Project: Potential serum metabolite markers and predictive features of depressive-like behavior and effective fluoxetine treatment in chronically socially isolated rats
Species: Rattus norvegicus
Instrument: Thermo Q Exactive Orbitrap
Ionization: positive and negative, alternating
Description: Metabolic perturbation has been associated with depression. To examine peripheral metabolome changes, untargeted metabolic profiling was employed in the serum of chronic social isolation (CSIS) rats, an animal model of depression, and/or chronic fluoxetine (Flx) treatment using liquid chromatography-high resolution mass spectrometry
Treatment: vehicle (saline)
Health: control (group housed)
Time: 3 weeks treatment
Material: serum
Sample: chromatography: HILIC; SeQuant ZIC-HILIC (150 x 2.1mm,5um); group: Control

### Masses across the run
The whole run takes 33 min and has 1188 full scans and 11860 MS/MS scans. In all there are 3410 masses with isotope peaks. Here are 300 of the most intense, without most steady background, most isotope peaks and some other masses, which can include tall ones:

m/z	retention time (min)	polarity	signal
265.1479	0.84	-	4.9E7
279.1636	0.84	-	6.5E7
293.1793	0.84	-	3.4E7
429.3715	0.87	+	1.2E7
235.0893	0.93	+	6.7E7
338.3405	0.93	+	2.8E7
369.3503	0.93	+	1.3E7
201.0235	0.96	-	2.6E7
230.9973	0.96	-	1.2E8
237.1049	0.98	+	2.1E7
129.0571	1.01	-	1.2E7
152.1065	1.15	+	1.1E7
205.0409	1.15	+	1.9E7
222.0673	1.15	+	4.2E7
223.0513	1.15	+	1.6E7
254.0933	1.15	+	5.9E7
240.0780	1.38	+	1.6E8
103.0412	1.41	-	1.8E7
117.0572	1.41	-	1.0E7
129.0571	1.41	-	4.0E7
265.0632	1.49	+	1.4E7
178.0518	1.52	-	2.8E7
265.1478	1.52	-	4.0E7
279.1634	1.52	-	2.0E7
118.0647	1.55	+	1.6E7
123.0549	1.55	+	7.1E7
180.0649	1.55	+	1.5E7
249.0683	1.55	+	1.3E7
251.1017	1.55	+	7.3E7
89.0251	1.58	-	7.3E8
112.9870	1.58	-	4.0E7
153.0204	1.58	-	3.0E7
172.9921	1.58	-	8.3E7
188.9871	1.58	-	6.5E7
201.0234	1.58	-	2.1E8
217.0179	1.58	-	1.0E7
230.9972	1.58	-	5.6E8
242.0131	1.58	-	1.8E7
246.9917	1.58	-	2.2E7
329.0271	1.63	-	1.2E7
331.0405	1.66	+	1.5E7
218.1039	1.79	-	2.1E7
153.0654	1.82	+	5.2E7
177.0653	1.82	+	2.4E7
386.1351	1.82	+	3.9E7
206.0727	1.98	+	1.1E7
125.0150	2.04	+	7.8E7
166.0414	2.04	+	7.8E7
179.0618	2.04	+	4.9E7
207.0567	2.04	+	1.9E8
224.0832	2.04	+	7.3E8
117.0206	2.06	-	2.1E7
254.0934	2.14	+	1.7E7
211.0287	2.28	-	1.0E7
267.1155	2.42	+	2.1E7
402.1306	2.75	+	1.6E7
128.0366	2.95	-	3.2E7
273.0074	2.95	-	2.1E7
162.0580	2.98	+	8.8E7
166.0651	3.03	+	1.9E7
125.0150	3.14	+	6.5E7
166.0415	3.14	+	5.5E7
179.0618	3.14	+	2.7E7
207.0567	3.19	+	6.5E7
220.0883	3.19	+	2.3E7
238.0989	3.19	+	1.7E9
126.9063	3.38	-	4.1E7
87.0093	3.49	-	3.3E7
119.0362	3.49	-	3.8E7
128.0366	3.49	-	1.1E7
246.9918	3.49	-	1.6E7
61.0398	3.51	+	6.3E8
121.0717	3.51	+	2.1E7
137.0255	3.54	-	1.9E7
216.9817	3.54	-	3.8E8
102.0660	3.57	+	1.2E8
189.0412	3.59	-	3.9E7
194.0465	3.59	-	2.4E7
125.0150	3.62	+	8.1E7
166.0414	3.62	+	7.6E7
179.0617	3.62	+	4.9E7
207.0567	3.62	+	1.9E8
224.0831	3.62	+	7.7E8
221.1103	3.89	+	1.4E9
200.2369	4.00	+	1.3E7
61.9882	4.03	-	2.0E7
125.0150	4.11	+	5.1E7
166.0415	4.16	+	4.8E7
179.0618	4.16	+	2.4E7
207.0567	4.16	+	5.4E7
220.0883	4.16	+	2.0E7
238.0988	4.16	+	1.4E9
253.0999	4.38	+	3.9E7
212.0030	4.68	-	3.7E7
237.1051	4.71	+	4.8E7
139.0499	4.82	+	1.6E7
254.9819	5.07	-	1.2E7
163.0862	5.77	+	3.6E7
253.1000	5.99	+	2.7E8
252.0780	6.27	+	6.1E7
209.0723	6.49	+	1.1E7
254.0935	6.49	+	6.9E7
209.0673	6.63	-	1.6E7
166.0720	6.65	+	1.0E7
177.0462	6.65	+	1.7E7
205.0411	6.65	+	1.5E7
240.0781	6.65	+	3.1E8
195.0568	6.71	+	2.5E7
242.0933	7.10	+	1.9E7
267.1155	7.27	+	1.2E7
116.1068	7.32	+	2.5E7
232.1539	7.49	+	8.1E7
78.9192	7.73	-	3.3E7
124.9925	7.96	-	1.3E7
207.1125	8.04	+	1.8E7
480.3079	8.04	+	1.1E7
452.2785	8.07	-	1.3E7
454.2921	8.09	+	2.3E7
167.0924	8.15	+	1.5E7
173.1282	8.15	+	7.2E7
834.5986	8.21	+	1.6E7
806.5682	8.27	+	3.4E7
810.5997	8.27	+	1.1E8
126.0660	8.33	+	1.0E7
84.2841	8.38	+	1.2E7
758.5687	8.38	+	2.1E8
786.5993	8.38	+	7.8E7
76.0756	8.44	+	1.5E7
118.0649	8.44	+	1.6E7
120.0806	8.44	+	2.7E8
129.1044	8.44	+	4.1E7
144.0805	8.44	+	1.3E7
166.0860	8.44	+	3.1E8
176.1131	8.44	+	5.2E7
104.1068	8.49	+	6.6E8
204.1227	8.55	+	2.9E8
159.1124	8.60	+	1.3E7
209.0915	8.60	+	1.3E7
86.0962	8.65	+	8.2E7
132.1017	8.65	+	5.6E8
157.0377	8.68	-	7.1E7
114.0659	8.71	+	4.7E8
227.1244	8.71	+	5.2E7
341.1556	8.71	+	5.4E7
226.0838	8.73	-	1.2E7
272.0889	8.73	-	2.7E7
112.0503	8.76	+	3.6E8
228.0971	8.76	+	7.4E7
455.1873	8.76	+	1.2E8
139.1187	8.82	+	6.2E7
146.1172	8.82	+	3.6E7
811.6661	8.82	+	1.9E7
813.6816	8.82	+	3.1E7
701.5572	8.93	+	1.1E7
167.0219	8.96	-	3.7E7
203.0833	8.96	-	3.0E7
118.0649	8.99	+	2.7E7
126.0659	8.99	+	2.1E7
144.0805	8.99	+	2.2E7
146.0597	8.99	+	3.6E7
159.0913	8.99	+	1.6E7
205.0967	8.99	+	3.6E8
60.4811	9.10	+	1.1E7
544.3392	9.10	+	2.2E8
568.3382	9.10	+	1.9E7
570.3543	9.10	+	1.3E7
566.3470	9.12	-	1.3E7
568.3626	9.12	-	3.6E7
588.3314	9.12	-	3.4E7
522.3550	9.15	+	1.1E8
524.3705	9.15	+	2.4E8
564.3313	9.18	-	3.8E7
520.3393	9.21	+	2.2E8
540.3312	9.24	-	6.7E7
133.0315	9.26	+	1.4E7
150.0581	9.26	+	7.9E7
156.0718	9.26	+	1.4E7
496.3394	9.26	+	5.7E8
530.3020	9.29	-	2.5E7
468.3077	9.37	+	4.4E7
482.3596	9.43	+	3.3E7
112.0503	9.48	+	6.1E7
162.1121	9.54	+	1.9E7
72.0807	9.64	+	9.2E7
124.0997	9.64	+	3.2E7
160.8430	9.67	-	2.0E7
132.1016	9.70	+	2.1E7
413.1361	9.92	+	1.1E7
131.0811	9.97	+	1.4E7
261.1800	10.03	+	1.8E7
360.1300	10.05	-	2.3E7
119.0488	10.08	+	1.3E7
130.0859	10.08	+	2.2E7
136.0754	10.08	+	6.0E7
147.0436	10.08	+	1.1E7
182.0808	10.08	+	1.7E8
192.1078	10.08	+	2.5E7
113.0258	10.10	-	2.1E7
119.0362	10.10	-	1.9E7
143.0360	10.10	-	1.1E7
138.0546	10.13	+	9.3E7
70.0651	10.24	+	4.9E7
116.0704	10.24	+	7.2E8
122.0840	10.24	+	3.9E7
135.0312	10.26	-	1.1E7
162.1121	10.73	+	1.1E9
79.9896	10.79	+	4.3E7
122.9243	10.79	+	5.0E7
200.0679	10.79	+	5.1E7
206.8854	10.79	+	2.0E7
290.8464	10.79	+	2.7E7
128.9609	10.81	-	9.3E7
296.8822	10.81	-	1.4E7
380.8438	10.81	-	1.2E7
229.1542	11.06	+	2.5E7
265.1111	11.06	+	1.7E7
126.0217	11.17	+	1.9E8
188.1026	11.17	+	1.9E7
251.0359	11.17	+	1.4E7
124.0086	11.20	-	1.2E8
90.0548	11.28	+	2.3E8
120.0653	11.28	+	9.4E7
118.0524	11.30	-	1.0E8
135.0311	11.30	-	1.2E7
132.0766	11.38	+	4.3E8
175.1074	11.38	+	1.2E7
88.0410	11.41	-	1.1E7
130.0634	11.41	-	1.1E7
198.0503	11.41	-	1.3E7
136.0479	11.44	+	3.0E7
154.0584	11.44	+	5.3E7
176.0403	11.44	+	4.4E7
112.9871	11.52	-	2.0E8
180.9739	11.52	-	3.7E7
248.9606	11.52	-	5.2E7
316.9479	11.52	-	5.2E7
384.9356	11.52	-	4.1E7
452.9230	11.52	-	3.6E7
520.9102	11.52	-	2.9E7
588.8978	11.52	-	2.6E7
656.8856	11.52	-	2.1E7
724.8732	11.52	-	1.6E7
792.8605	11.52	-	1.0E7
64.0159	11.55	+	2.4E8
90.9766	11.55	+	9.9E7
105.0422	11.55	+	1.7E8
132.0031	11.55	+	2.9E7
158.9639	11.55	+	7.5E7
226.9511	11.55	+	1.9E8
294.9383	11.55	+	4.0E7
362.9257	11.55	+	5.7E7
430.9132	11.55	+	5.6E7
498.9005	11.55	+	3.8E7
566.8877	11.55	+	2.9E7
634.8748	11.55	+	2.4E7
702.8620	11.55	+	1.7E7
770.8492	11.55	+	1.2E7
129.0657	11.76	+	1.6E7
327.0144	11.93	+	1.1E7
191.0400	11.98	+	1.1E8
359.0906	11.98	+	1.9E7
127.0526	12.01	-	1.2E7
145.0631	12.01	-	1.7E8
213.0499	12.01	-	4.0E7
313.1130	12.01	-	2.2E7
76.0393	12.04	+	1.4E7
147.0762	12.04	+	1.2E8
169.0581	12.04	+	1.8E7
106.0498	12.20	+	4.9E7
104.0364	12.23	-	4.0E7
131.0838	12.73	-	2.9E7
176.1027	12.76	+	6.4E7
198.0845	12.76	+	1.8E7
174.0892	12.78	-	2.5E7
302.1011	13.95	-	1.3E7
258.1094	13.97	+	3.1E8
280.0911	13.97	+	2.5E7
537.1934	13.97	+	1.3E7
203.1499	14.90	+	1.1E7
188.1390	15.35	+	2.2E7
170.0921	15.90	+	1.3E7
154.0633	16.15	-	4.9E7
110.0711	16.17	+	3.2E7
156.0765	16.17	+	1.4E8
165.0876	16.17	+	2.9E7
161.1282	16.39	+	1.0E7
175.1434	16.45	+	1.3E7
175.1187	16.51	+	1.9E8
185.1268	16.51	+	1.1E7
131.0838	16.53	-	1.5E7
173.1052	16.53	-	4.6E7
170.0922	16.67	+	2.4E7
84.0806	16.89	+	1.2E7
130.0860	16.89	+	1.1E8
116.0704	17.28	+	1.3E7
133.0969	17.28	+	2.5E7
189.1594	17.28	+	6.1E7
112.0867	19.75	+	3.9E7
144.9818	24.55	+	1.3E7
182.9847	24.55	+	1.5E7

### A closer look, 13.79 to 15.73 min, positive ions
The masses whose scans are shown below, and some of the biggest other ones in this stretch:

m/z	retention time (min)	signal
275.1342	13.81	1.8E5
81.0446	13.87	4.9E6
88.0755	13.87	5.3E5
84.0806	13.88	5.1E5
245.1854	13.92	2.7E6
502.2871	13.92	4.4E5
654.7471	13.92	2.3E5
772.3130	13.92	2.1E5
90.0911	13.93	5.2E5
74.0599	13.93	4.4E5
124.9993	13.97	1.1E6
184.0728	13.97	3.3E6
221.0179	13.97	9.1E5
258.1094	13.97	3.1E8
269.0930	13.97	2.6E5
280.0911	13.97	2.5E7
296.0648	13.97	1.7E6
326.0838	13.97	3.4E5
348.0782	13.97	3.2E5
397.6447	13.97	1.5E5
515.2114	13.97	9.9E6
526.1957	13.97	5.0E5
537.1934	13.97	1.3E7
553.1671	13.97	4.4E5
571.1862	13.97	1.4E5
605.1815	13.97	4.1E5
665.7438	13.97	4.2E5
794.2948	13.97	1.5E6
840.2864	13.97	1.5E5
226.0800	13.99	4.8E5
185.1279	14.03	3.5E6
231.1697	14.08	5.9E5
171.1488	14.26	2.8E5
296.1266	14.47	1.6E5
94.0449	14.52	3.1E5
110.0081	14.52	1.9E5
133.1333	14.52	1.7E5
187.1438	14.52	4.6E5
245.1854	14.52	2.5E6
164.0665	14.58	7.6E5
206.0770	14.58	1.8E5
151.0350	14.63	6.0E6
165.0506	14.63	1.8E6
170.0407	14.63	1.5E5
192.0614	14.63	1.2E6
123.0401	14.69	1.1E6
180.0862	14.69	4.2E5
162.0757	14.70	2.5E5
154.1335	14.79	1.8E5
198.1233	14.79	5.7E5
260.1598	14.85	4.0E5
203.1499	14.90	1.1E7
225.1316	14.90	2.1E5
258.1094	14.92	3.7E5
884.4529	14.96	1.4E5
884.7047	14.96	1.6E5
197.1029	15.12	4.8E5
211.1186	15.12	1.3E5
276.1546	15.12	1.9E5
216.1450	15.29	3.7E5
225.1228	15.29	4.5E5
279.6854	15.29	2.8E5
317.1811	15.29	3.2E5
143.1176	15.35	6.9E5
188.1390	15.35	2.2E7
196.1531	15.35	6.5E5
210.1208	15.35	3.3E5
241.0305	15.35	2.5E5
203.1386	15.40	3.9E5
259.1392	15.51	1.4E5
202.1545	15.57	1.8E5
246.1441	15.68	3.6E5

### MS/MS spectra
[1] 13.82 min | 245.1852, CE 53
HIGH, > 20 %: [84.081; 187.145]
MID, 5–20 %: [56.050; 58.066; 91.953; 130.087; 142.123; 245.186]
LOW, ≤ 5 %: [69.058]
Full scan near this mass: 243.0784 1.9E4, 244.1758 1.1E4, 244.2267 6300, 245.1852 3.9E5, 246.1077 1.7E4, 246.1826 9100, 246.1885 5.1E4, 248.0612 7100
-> Likely formula C12H24N2O3 ([M+H]+, ion C12H25N2O3+). Estimated probability 0.97.
Peak formulas, by exact mass: 56.050: C3H6N+; 58.066: C3H8N+; 84.081: C5H10N+; 130.087: C6H12NO2+; 142.123: C8H16NO+; 187.145: C9H19N2O2+ (C3H6O lost); 245.186: C12H25N2O3+ (precursor)
Structure candidates for C12H24N2O3 [M+H]+, most likely first: CC(=O)CC(C)(C)NCCCCC(N)C(=O)O (in silico), p=0.13; other, p=0.87

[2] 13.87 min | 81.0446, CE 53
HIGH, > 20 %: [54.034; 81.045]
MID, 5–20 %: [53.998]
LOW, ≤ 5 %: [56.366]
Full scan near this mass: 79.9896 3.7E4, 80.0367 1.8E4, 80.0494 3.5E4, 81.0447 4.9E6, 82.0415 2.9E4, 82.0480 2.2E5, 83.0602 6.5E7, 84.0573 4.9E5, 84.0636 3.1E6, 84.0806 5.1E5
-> Likely formula C4H4N2 ([M+H]+, ion C4H5N2+). Estimated probability 0.88.
Peak formulas, by exact mass: 54.034: C3H4N+ (HCN lost); 81.045: C4H5N2+ (precursor)
Structure candidates for C4H4N2 [M+H]+, most likely first: Pyrimidine, c1cncnc1, p=0.29; Pyridazine, c1ccnnc1, p=0.07; Pyrazine, c1cnccn1, p=0.07; other, p=0.57

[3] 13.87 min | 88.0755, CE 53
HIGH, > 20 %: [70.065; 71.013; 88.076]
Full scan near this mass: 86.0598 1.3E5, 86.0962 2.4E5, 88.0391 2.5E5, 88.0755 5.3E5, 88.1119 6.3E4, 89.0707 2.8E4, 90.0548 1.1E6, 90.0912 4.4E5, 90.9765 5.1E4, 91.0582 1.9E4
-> Likely formula C4H9NO ([M+H]+, ion C4H10NO+).

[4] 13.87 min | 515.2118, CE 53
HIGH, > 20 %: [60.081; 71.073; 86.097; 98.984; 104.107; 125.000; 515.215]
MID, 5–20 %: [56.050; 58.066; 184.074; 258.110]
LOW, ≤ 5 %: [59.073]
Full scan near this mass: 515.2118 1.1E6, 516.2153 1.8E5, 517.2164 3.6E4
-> The ion is C16H41N2O12P2+. Estimated probability 0.97. Likely class: Glycerophospholipids.
Peak formulas, by exact mass: 56.050: C3H6N+; 58.066: C3H8N+; 60.081: C3H10N+; 86.097: C5H12N+; 98.984: H4O4P+; 104.107: C5H14NO+; 125.000: C2H6O4P+; 184.074: C5H15NO4P+; 258.110: C8H21NO6P+; 515.215: C16H41N2O12P2+ (precursor)

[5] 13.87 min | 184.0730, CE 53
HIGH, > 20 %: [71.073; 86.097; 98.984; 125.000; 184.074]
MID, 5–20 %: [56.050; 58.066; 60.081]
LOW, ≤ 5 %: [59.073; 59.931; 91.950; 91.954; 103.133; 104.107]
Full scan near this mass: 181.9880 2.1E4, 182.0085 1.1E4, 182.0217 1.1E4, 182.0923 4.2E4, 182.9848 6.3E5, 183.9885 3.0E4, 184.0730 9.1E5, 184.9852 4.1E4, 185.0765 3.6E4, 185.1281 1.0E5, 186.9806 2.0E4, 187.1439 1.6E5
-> The ion is C5H15NO4P+. Estimated probability 1.00.
Peak formulas, by exact mass: 56.050: C3H6N+; 58.066: C3H8N+; 60.081: C3H10N+; 86.097: C5H12N+ (H3PO4 lost); 98.984: H4O4P+ (C5H11N lost); 125.000: C2H6O4P+ (C3H9N lost); 184.074: C5H15NO4P+ (precursor)

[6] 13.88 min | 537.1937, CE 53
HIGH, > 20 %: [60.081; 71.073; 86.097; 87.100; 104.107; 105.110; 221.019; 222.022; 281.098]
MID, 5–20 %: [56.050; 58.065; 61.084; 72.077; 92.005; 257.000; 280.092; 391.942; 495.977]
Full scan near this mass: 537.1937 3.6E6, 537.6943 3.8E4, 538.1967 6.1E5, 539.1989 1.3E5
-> The ion is C16H40N2NaO12P2+. Estimated probability 0.97.
Peak formulas, by exact mass: 56.050: C3H6N+; 58.065: C3H8N+; 60.081: C3H10N+; 86.097: C5H12N+; 104.107: C5H14NO+; 280.092: C8H20NNaO6P+

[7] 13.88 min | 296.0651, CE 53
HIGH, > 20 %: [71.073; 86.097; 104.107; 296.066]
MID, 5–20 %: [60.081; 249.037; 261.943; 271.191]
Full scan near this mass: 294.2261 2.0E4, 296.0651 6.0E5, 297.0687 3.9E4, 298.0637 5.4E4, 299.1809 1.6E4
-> [M+K]+ of C8H20NO6P, probably Glycero-3-phosphocholine, C[N+](C)(C)CCOP(=O)([O-])OCC(O)CO. Estimated probability 0.84.
Peak formulas, by exact mass: 60.081: C3H10N+ protonated trimethylamine; 86.097: C5H12N+; 104.107: C5H14NO+ choline; 296.066: C8H20KNO6P+ (precursor)
Structure candidates for C8H20NO6P [M+K]+, most likely first: Glycero-3-phosphocholine, C[N+](C)(C)CCOP(=O)([O-])OCC(O)CO, p=0.84; other, p=0.16

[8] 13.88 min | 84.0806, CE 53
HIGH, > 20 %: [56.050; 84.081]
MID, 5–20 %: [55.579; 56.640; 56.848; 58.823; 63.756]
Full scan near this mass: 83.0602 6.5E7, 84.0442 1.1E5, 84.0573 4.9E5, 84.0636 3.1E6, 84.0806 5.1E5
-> The ion is C5H10N+. A better scan would help confirm this. The spectrum may be mixed.

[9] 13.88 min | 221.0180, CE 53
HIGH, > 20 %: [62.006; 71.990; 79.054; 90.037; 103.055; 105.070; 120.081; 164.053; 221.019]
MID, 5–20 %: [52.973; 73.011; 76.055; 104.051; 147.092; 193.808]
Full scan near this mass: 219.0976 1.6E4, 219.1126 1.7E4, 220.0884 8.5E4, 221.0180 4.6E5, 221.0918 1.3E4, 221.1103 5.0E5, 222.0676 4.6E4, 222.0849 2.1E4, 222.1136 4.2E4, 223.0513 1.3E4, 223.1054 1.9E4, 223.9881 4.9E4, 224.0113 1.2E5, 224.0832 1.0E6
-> Unassigned. The spectrum may be mixed.

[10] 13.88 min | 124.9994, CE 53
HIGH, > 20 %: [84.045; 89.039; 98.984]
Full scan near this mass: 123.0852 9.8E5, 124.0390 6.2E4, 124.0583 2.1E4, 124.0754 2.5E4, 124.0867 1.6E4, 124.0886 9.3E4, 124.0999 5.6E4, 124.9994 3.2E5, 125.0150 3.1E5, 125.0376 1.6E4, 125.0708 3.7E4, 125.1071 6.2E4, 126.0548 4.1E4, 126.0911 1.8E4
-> Ion formula probably C2H6O4P+. A better scan would help confirm this. The spectrum may be mixed.

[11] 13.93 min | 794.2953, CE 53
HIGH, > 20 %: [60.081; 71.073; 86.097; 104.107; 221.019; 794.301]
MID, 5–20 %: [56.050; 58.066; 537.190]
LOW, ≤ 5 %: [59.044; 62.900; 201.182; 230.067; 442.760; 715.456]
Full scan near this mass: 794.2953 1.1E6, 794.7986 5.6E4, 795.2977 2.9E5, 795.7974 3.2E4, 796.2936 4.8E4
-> No annotation.

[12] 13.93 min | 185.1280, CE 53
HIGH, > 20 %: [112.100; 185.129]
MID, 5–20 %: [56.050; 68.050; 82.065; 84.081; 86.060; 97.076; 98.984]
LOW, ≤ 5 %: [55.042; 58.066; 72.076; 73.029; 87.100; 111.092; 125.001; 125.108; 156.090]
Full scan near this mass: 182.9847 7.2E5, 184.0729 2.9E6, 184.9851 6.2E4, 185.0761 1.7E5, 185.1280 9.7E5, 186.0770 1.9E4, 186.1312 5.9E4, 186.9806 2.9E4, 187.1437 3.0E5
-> The ion is C9H17N2O2+. Estimated probability 0.95.
Peak formulas, by exact mass: 56.050: C3H6N+; 58.066: C3H8N+; 68.050: C4H6N+; 73.029: C3H5O2+; 82.065: C5H8N+; 84.081: C5H10N+; 86.060: C4H8NO+ (C5H9NO lost); 97.076: C5H9N2+ (C4H8O2 lost); 111.092: C6H11N2+ (C3H6O2 lost); 125.108: C7H13N2+ (C2H4O2 lost); 185.129: C9H17N2O2+ (precursor)

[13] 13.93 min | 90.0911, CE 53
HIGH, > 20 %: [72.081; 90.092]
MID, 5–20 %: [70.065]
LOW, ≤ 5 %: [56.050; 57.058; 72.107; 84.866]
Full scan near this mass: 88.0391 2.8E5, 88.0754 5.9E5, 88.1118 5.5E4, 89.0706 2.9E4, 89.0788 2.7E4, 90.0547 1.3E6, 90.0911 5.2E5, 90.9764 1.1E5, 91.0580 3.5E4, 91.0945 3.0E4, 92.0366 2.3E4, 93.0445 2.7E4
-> Tentatively Dimethylethanolamine, CN(C)CCO (C4H11NO, [M+H]+). Estimated probability 0.58. Likely class: Organonitrogen compounds. The spectrum may be mixed.
Peak formulas, by exact mass: 72.081: C4H10N+ (H2O lost); 90.092: C4H12NO+ (precursor)
Structure candidates for C4H11NO [M+H]+, most likely first: Dimethylethanolamine, CN(C)CCO, p=0.58; other, p=0.42

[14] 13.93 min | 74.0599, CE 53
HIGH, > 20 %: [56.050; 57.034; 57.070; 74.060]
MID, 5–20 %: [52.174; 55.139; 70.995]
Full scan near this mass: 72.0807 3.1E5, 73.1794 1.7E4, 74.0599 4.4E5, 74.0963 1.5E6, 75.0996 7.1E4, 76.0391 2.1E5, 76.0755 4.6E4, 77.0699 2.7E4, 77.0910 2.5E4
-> Tentatively Aminoacetone, CC(=O)CN (C3H7NO, [M+H]+). Estimated probability 0.51. The spectrum may be mixed.
Peak formulas, by exact mass: 56.050: C3H6N+ (H2O lost); 57.034: C3H5O+ (NH3 lost); 74.060: C3H8NO+ (precursor)
Structure candidates for C3H7NO [M+H]+, most likely first: Aminoacetone, CC(=O)CN, p=0.51; other, p=0.49

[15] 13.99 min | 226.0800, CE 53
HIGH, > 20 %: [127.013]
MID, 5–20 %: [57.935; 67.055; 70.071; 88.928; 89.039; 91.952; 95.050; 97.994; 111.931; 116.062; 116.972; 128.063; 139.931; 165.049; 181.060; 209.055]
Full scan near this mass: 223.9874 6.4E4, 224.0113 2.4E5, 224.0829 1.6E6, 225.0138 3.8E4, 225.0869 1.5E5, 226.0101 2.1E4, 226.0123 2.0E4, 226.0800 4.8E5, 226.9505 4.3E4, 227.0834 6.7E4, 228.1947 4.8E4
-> The ion is C12H15ClNO+. What was isolated is the M+2 isotope of that ion.

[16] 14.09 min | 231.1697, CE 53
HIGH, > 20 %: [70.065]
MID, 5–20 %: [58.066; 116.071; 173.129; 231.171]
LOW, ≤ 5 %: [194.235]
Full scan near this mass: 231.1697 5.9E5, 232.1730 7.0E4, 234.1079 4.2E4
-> The ion is C11H23N2O3+. Estimated probability 0.98.
Peak formulas, by exact mass: 58.066: C3H8N+; 70.065: C4H8N+; 116.071: C5H10NO2+; 173.129: C8H17N2O2+ (C3H6O lost); 231.171: C11H23N2O3+ (precursor)

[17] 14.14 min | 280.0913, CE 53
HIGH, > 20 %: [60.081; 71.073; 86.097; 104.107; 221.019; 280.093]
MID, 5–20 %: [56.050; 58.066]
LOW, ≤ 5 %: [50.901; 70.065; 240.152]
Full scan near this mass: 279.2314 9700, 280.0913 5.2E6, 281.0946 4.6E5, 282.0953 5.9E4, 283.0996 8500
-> This mass peaks at the same time as that of scan 7, and together they fit one molecule, C8H20NO6P, as [M+K]+ there and [M+Na]+ here. C8H20NO6P, seen as [M+Na]+. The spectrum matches Glycero-3-phosphocholine, C[N+](C)(C)CCOP(=O)([O-])OCC(O)CO (MSI level 2). A positional isomer or stereoisomer could give the same spectrum.
Peak formulas, by exact mass: 56.050: C3H6N+; 58.066: C3H8N+ dimethyliminium; 60.081: C3H10N+ protonated trimethylamine; 86.097: C5H12N+; 104.107: C5H14NO+ choline; 221.019: C5H11NaO6P+ from *CCOP(=O)([O-])OCC(O)CO; 280.093: C8H20NNaO6P+ (precursor)

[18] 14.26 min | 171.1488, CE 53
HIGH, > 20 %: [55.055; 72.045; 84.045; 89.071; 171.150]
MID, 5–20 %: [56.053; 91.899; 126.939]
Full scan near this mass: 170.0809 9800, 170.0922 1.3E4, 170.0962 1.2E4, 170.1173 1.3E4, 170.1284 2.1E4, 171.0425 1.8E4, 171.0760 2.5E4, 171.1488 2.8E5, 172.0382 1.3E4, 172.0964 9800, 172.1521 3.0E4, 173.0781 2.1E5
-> Likely formula C9H18N2O ([M+H]+, ion C9H19N2O+). Estimated probability 0.95.
Peak formulas, by exact mass: 55.055: C4H7+; 72.045: C3H6NO+ (C6H13N lost); 84.045: C4H6NO+ (C5H13N lost); 89.071: C3H9N2O+ (C6H10 lost); 171.150: C9H19N2O+ (precursor)
Structure candidates for C9H18N2O [M+H]+, most likely first: 3-Cyclohexyl-1,1-dimethylurea, CN(C)C(=O)NC1CCCCC1, p=0.32; N,N,4,4,6-pentamethyl-5,6-dihydro-1,3-oxazin-2-amine, CC1CC(C)(C)N=C(N(C)C)O1, p=0.05; other, p=0.63

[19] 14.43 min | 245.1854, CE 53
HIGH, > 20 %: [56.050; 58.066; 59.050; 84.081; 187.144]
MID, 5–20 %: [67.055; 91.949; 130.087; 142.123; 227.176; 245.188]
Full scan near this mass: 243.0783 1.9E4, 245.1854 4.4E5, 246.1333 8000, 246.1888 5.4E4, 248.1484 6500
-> The ion is C12H25N2O3+. Estimated probability 0.98. Likely class: Carboxylic acids and derivatives.
Peak formulas, by exact mass: 56.050: C3H6N+; 58.066: C3H8N+; 59.050: C3H7O+; 67.055: C5H7+; 84.081: C5H10N+; 130.087: C6H12NO2+; 142.123: C8H16NO+; 187.144: C9H19N2O2+ (C3H6O lost); 227.176: C12H23N2O2+ (H2O lost); 245.188: C12H25N2O3+ (precursor)

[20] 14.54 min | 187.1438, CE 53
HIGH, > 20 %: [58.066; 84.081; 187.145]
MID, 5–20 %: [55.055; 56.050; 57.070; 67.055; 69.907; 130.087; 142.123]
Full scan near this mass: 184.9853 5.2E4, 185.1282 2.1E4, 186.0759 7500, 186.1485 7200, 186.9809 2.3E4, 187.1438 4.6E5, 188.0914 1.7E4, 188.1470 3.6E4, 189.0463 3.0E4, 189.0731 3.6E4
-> Appears at about the same time as scan 19, which has this ion among its fragments, so it may be a piece broken off in the ion source. From this scan alone: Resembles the [M+H]+ spectrum of NIL (CC(N)=NCCCCC(N)C(=O)O, m/z 188.1394); the precursor differs by +CH -N. 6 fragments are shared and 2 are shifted. Likely C9H18N2O2, observed as [M+H]+. Treat the relationship as a lead only.
Peak formulas, by exact mass: 55.055: C4H7+; 56.050: C3H6N+; 57.070: C4H9+; 58.066: C3H8N+; 67.055: C5H7+; 84.081: C5H10N+; 130.087: C6H12NO2+ (C3H7N lost); 142.123: C8H16NO+ (CH3NO lost); 187.145: C9H19N2O2+ (precursor)

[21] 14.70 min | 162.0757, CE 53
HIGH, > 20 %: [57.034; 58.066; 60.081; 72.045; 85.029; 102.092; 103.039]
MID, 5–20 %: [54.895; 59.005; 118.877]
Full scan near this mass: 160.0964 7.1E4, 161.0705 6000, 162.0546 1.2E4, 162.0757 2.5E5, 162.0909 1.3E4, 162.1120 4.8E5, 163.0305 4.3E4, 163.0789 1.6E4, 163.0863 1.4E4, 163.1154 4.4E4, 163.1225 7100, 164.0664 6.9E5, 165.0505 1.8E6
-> The ion is C6H12NO4+. Estimated probability 1.00.
Peak formulas, by exact mass: 57.034: C3H5O+; 58.066: C3H8N+; 60.081: C3H10N+; 72.045: C3H6NO+ (C3H6O3 lost); 85.029: C4H5O2+ (C2H7NO2 lost); 103.039: C4H7O3+ (C2H5NO lost)
Structure candidates for C6H11NO4 [M+H]+, most likely first: 3-aminoadipic acid, NC(CCC(=O)O)CC(=O)O, p=0.05; Aminoadipate, NC(CCCC(=O)O)C(=O)O, p=0.04; 6-amino-4-hydroxy-6-oxohexanoic acid, NC(=O)CC(O)CCC(=O)O, p=0.04; other, p=0.87

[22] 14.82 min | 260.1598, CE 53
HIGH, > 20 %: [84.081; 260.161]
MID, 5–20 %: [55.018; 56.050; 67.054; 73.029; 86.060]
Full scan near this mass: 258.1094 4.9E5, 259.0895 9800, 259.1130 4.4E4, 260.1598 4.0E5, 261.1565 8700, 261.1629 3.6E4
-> Likely formula C11H21N3O4 ([M+H]+, ion C11H22N3O4+). Estimated probability 0.90.
Peak formulas, by exact mass: 55.018: C3H3O+; 56.050: C3H6N+; 67.054: C5H7+; 73.029: C3H5O2+; 84.081: C5H10N+; 86.060: C4H8NO+; 260.161: C11H22N3O4+ (precursor)

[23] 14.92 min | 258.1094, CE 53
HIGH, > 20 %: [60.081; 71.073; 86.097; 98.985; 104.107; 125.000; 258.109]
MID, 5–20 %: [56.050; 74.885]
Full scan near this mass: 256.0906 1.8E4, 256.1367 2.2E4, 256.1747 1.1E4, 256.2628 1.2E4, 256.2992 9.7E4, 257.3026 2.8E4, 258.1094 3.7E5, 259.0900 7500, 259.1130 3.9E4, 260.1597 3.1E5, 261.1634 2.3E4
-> Glycero-3-phosphocholine, C8H20NO6P, [M+H]+, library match (level 2). SMILES C[N+](C)(C)CCOP(=O)([O-])OCC(O)CO No standard was run, so an isomer is possible.
Peak formulas, by exact mass: 56.050: C3H6N+; 60.081: C3H10N+ protonated trimethylamine; 86.097: C5H12N+; 98.985: H4O4P+; 104.107: C5H14NO+ choline; 125.000: C2H6O4P+; 258.109: C8H21NO6P+ (precursor)

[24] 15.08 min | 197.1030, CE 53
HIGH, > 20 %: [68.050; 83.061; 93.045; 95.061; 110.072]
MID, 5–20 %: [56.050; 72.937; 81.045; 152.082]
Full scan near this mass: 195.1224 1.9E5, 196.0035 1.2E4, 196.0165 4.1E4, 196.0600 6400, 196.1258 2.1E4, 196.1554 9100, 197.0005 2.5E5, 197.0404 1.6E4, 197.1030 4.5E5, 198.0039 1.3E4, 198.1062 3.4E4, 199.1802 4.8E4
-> Likely formula C8H12N4O2 ([M+H]+, ion C8H13N4O2+). Estimated probability 0.90.
Peak formulas, by exact mass: 56.050: C3H6N+; 68.050: C4H6N+; 81.045: C4H5N2+; 83.061: C4H7N2+; 93.045: C5H5N2+; 95.061: C5H7N2+; 110.072: C5H8N3+ (C3H5NO2 lost); 152.082: C7H10N3O+ (CH3NO lost)
Structure candidates for C8H12N4O2 [M+H]+, most likely first: 2-acetamido-3-(1H-imidazol-5-yl)propanamide, CC(=O)NC(Cc1cnc[nH]1)C(N)=O, p=0.43; N-acetyl-2-amino-3-(1H-imidazol-5-yl)propanamide, CC(=O)NC(=O)C(N)Cc1cnc[nH]1, p=0.32; other, p=0.25

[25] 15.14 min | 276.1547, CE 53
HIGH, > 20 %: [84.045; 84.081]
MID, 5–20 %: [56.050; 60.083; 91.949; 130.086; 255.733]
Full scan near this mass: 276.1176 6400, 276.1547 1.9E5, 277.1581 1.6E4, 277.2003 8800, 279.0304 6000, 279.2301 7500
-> Likely formula C11H21N3O5 ([M+H]+, ion C11H22N3O5+). Estimated probability 0.98.
Peak formulas, by exact mass: 56.050: C3H6N+; 84.045: C4H6NO+; 84.081: C5H10N+; 130.086: C6H12NO2+
Structure candidates for C11H21N3O5 [M+H]+, most likely first: gamma-Glutamyllysine, NCCCCC(NC(=O)CCC(N)C(=O)O)C(=O)O, p=0.18; lysylglutamic acid, NCCCCC(N)C(=O)NC(CCC(=O)O)C(=O)O, p=0.10; H-Glu-Lys-OH, NCCCCC(NC(=O)C(N)CCC(=O)O)C(=O)O, p=0.04; NC(CCCCNC(=O)CCC(N)C(=O)O)C(=O)O, p=0.04; other, p=0.64

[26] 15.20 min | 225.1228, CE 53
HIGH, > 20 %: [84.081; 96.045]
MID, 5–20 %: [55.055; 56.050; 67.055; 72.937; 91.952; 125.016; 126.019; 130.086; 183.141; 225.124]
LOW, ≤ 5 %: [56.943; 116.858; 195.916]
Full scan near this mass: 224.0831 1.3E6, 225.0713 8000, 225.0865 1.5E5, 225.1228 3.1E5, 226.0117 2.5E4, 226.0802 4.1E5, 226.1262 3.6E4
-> The ion is C11H17N2O3+. Estimated probability 1.00. Likely class: Carboxylic acids and derivatives.
Peak formulas, by exact mass: 55.055: C4H7+; 56.050: C3H6N+; 67.055: C5H7+; 84.081: C5H10N+; 96.045: C5H6NO+; 126.019: C5H4NO3+ (C6H13N lost); 130.086: C6H12NO2+ (C5H5NO lost); 225.124: C11H17N2O3+ (precursor)
Structure candidates, most likely first: 2-amino-6-(3-hydroxypyridin-1-ium-1-yl)hexanoic acid, NC(CCCC[n+]1cccc(O)c1)C(=O)O as [M]+, p=0.22; NC(CCCCn1ccc(=O)cc1)C(=O)O as [M+H]+ (in silico), p=0.06; other, p=0.72

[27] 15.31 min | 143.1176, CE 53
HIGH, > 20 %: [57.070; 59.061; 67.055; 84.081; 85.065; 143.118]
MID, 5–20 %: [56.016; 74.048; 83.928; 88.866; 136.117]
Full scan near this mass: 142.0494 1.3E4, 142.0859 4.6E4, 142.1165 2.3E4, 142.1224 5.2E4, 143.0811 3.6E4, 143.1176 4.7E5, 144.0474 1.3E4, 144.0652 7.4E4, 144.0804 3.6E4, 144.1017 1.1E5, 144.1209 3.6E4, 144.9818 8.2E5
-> The ion is C7H15N2O+. Possibly formed in the source. Estimated probability 1.00.
Peak formulas, by exact mass: 57.070: C4H9+ (C3H6N2O lost); 59.061: C2H7N2+ (C5H8O lost); 67.055: C5H7+ (C2H8N2O lost); 84.081: C5H10N+ (C2H5NO lost); 85.065: C5H9O+ (C2H6N2 lost); 143.118: C7H15N2O+ (precursor)

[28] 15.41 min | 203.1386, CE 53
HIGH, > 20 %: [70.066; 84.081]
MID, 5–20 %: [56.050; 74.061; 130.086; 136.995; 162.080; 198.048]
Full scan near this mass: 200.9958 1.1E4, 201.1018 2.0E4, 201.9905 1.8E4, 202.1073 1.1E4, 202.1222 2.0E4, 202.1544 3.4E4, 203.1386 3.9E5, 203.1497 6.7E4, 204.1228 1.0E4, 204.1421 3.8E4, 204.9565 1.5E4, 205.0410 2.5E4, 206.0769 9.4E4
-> Likely formula C9H18N2O3 ([M+H]+, ion C9H19N2O3+). Estimated probability 0.90. Likely class: Carboxylic acids and derivatives.
Peak formulas, by exact mass: 56.050: C3H6N+; 70.066: C4H8N+; 74.061: C3H8NO+; 84.081: C5H10N+; 130.086: C6H12NO2+ (C3H7NO lost)

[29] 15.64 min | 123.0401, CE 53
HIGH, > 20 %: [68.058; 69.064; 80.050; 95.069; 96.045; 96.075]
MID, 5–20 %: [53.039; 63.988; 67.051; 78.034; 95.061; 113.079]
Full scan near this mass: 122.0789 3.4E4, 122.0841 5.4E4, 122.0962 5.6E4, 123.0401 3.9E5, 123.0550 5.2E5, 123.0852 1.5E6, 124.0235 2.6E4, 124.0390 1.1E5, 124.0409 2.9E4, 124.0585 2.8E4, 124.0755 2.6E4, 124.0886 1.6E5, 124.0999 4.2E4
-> No confident match or formula. The spectrum may be mixed.

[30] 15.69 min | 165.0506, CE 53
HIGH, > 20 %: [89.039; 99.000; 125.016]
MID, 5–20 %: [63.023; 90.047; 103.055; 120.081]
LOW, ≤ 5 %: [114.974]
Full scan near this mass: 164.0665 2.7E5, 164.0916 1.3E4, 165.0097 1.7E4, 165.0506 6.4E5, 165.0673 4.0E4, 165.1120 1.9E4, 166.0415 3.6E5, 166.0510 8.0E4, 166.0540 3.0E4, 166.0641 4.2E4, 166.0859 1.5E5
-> No annotation.

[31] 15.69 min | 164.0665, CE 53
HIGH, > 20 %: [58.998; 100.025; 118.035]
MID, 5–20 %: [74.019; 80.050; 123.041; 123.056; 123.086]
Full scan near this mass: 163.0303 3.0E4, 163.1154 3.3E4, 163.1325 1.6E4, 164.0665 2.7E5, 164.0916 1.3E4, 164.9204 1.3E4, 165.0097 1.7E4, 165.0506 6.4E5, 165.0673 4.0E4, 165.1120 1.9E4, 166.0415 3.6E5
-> Likely magnesium adduct ion: MgC6H10N3O+. Estimated probability 0.64.

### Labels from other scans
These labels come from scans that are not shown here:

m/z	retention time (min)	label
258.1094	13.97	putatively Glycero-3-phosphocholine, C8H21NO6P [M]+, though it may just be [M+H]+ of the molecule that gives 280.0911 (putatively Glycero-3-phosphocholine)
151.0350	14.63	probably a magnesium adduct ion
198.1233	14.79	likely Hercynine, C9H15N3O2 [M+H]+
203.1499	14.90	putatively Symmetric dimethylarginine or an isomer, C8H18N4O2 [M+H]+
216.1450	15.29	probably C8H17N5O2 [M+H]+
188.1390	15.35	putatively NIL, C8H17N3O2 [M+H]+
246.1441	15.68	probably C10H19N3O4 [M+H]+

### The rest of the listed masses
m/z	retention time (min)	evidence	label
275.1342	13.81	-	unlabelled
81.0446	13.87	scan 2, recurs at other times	probably C4H4N2 [M+H]+ (perhaps background, or a peak's tail)
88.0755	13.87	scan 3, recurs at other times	probably C4H9NO [M+H]+ (perhaps background, or a peak's tail)
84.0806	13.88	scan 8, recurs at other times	probably C5H10N+ (the spectrum may be mixed) (perhaps background, or a peak's tail)
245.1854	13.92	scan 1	probably C12H24N2O3 [M+H]+
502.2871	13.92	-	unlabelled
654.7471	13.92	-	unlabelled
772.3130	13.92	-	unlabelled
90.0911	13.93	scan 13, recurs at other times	tentatively Dimethylethanolamine, C4H11NO [M+H]+ (the spectrum may be mixed) (perhaps background, or a peak's tail)
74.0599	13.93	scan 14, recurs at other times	tentatively Aminoacetone, C3H7NO [M+H]+ (the spectrum may be mixed) (perhaps background, or a peak's tail)
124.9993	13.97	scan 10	tentatively C2H6O4P+ (the spectrum may be mixed)
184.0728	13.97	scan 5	C5H15NO4P+
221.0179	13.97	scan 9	unlabelled
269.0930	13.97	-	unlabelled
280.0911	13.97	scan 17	putatively Glycero-3-phosphocholine, C8H20NO6P [M+Na]+
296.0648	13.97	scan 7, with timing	probably [M+K]+ of the molecule that gives 280.0911 (putatively Glycero-3-phosphocholine)
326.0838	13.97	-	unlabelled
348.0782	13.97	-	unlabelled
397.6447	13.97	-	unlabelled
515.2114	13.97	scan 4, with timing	probably [2M+H]+ of the molecule that gives 280.0911 (putatively Glycero-3-phosphocholine)
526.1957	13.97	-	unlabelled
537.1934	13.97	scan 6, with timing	probably [2M+Na]+ of the molecule that gives 280.0911 (putatively Glycero-3-phosphocholine)
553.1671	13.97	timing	probably [2M+K]+ of the molecule that gives 280.0911 (putatively Glycero-3-phosphocholine)
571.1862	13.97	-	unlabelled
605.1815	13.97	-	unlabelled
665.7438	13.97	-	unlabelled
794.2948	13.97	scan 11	unlabelled
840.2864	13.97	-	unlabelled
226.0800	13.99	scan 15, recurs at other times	perhaps an isotope peak of C12H15ClNO+ (perhaps background, or a peak's tail)
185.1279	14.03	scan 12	C9H17N2O2+
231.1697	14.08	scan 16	C11H23N2O3+
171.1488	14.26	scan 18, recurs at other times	probably C9H18N2O [M+H]+ (perhaps background, or a peak's tail)
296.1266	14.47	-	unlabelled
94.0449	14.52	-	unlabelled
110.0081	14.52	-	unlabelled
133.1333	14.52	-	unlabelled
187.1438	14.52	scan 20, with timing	C9H19N2O2+, probably an in-source fragment of the molecule that gives 245.1854 (C12H25N2O3+)
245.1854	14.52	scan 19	C12H25N2O3+
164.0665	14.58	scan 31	probably a magnesium adduct ion
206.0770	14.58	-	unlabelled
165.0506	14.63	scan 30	unlabelled
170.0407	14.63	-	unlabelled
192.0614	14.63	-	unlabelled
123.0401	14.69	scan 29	unlabelled
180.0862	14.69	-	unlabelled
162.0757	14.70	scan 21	C6H12NO4+
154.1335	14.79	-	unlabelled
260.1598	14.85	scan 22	probably C11H21N3O4 [M+H]+
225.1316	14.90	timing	probably [M+Na]+ of the molecule that gives 203.1499 (putatively Symmetric dimethylarginine or an isomer)
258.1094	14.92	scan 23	putatively Glycero-3-phosphocholine, C8H20NO6P [M+H]+
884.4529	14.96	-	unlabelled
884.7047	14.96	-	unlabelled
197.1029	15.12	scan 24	probably C8H12N4O2 [M+H]+
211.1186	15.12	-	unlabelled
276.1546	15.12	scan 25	probably C11H21N3O5 [M+H]+
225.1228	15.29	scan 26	C11H17N2O3+
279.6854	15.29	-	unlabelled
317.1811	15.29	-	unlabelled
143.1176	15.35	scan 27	C7H15N2O+
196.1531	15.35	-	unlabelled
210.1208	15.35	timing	probably [M+Na]+ of the molecule that gives 188.1390 (putatively NIL)
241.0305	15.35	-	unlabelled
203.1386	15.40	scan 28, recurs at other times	probably C9H18N2O3 [M+H]+ (perhaps background, or a peak's tail)
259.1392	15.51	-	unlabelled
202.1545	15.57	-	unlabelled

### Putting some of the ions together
- At 13.97 min, 5 masses probably come from one molecule, putatively Glycero-3-phosphocholine (C8H20NO6P): 280.0911 [M+Na]+, 296.0648 [M+K]+, 515.2114 [2M+H]+, 537.1934 [2M+Na]+ and 553.1671 [2M+K]+.
- At 14.90 min, 2 masses probably come from one molecule, putatively Symmetric dimethylarginine or an isomer (C8H18N4O2): 203.1499 [M+H]+ and 225.1316 [M+Na]+.
- At 15.35 min, 2 masses probably come from one molecule, putatively NIL (C8H17N3O2): 188.1390 [M+H]+ and 210.1208 [M+Na]+.